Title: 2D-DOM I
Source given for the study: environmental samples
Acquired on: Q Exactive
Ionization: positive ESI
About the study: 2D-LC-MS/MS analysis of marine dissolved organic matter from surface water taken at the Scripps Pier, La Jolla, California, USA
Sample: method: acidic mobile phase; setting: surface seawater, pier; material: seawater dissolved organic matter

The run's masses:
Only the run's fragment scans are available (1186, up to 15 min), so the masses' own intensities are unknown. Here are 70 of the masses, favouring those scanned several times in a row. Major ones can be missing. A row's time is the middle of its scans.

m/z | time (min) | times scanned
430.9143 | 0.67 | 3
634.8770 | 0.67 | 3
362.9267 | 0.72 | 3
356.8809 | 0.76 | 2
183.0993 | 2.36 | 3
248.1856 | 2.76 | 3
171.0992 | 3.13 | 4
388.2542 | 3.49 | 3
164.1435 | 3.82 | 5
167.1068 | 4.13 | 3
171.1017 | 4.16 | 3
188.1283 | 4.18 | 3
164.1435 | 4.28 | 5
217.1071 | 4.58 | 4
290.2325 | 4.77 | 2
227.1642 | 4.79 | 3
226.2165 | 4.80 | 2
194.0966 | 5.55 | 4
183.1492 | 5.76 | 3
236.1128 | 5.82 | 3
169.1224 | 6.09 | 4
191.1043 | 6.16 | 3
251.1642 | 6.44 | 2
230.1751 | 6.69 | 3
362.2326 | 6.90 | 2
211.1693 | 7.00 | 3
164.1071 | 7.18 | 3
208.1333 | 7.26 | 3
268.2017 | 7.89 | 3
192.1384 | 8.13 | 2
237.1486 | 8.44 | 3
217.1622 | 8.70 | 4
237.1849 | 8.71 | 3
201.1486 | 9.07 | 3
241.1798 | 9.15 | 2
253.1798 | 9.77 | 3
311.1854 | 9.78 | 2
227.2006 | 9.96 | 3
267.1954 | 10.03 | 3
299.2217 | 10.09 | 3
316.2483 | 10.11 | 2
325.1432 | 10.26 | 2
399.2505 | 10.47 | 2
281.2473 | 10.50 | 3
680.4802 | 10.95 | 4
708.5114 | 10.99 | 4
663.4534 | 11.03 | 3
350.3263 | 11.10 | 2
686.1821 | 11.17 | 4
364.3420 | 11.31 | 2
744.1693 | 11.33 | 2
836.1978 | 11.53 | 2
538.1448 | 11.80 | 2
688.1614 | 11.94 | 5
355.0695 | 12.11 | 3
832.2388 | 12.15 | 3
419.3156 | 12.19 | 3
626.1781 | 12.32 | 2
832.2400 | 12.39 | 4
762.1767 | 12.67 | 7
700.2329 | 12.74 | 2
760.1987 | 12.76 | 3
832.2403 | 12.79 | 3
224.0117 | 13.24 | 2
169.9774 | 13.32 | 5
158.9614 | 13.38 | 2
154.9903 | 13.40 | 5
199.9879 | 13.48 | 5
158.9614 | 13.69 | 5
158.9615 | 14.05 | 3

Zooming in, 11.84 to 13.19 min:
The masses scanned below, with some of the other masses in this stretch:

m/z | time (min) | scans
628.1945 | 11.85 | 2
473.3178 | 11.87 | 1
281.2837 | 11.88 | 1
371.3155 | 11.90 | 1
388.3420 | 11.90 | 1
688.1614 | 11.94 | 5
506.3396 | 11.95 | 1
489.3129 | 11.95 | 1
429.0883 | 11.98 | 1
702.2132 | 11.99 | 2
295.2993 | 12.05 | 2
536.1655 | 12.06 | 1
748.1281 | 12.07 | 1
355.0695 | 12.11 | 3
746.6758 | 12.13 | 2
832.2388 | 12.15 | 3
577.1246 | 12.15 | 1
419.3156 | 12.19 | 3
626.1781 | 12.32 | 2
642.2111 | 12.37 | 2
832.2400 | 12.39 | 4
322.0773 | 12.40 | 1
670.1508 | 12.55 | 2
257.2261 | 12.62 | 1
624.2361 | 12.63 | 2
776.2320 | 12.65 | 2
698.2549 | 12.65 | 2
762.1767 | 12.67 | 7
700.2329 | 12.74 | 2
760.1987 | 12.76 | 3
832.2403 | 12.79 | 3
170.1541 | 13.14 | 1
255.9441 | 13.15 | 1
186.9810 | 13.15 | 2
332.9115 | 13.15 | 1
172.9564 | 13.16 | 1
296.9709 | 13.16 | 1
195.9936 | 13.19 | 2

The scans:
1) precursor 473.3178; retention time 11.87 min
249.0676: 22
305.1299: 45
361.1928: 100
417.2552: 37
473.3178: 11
Likely formula C29H45O3P ([M+H]+, ion C29H46O3P+). Likely class: Benzene and substituted derivatives.
Candidates for C29H45O3P [M+H]+, with the chance of each:
CC(C)(C)c1ccc(OP(C)(=O)Oc2ccc(C(C)(C)C)cc2C(C)(C)C)c(C(C)(C)C)c1 (0.25)
bis(2,4-ditert-butylphenyl) methyl phosphite, COP(Oc1ccc(C(C)(C)C)cc1C(C)(C)C)Oc1ccc(C(C)(C)C)cc1C(C)(C)C (0.14)
Cc1cc(C(C)(C)C)c(OP(O)Oc2ccc(C(C)(C)C)cc2C(C)(C)C)c(C(C)(C)C)c1 (0.11)
not listed (0.50)

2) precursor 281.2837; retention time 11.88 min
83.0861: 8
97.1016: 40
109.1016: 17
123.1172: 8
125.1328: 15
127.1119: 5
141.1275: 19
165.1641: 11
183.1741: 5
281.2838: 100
The ion is C19H37O+.

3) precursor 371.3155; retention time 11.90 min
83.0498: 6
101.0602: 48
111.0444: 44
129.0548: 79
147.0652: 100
[M+H]+ of C22H42O4, probably Di(2-ethylhexyl) adipate, CCCCC(CC)COC(=O)CCCCC(=O)OCC(CC)CCCC. Likely class: Fatty Acyls.
Candidates for C22H42O4 [M+H]+, with the chance of each:
Di(2-ethylhexyl) adipate, CCCCC(CC)COC(=O)CCCCC(=O)OCC(CC)CCCC (0.71)
bis(2,2,4-trimethylpentyl) hexanedioate, CC(C)CC(C)(C)COC(=O)CCCCC(=O)OCC(C)(C)CC(C)C (0.05)
Dioctyl adipate, CCCCCCCCOC(=O)CCCCC(=O)OCCCCCCCC (0.04)
not listed (0.20)

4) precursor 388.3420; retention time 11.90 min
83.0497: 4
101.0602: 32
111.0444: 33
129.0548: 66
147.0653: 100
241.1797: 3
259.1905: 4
Elutes with scan 3, and the two masses fit one molecule, C22H42O4, as [M+H]+ there and [M+NH4]+ here. So this ion is probably C22H46NO4+.

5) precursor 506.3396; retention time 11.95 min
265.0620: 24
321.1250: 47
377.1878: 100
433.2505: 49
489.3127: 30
Precursor loses NH3 to 489.3127. Tentatively bis(2,4-ditert-butylphenyl) methyl phosphate, COP(=O)(Oc1ccc(C(C)(C)C)cc1C(C)(C)C)Oc1ccc(C(C)(C)C)cc1C(C)(C)C (C29H45O4P, [M+NH4]+).
Candidates for C29H45O4P [M+NH4]+, with the chance of each:
bis(2,4-ditert-butylphenyl) methyl phosphate, COP(=O)(Oc1ccc(C(C)(C)C)cc1C(C)(C)C)Oc1ccc(C(C)(C)C)cc1C(C)(C)C (0.64)
not listed (0.36)

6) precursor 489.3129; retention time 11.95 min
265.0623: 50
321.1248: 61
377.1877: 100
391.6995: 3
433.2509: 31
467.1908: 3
Elutes with scan 5, and together they fit one molecule, C29H45O4P, as [M+NH4]+ there and [M+H]+ here. The ion is then C29H46O4P+.

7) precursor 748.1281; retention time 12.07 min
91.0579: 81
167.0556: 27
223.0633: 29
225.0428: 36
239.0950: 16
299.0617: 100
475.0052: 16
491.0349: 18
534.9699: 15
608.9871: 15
Reads as siloxane background ion.

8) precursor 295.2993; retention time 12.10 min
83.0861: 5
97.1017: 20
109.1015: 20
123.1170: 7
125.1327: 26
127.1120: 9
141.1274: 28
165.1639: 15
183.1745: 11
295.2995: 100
The ion is C20H39O+.

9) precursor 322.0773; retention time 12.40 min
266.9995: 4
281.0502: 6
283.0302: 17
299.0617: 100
Reads as siloxane background ion.

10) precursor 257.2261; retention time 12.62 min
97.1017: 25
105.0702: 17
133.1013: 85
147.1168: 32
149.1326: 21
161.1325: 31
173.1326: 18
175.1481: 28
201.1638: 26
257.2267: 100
The ion is C19H29+.

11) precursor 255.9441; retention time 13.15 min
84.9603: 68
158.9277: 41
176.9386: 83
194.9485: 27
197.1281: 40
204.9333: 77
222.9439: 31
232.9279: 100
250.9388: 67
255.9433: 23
Reads as inorganic or metal-containing ion.

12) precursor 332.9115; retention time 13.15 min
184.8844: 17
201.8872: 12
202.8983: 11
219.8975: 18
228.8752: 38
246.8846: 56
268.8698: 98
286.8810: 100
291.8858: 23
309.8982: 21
Reads as inorganic or metal-containing ion.

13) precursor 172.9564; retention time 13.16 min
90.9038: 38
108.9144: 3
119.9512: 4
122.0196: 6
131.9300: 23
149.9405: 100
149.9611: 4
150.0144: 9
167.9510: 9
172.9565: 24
Reads as inorganic or metal-containing ion.

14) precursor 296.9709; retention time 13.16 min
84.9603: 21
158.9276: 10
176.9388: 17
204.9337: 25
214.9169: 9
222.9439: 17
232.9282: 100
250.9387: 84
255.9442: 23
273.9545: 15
Reads as inorganic or metal-containing ion.

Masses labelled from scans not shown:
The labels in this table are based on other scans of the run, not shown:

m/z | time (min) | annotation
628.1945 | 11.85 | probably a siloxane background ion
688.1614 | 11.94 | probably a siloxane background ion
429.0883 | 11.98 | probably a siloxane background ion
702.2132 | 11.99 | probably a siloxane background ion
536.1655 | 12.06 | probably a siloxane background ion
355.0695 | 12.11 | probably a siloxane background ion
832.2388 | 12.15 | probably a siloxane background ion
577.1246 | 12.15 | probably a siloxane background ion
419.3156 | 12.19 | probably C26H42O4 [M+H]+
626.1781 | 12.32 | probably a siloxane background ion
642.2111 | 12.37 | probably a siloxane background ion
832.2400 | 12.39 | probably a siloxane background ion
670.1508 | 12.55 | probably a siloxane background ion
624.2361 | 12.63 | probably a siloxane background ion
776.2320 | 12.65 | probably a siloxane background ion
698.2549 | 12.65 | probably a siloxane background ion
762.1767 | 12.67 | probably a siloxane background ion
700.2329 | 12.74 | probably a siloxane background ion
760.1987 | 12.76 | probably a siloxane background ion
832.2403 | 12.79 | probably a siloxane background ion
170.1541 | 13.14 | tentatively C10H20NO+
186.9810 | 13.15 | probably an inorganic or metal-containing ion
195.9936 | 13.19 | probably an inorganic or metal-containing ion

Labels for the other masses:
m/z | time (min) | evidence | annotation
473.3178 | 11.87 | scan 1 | probably C29H45O3P [M+H]+
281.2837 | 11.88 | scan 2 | C19H37O+
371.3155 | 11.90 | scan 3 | likely Di(2-ethylhexyl) adipate, C22H42O4 [M+H]+, usually a lab contaminant
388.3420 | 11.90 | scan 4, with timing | probably [M+NH4]+ of the molecule that gives 371.3155 (likely Di(2-ethylhexyl) adipate), usually a lab contaminant
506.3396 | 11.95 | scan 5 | tentatively bis(2,4-ditert-butylphenyl) methyl phosphate, C29H45O4P [M+NH4]+, usually a lab contaminant
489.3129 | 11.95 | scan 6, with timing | probably [M+H]+ of the molecule that gives 506.3396 (tentatively bis(2,4-ditert-butylphenyl) methyl phosphate), usually a lab contaminant
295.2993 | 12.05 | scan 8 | C20H39O+
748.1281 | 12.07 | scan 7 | probably a siloxane background ion
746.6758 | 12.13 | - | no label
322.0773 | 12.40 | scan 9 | probably a siloxane background ion
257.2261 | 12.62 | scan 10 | C19H29+
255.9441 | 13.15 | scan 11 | probably an inorganic or metal-containing ion
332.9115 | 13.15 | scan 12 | probably an inorganic or metal-containing ion
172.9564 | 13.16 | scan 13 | probably an inorganic or metal-containing ion
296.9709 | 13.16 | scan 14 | probably an inorganic or metal-containing ion

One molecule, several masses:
- At 11.90 min, 2 masses probably come from one molecule, likely Di(2-ethylhexyl) adipate (C22H42O4), usually a lab contaminant: 371.3155 [M+H]+ and 388.3420 [M+NH4]+.
- At 11.95 min, 2 masses probably come from one molecule, tentatively bis(2,4-ditert-butylphenyl) methyl phosphate (C29H45O4P), usually a lab contaminant: 506.3396 [M+NH4]+ and 489.3129 [M+H]+.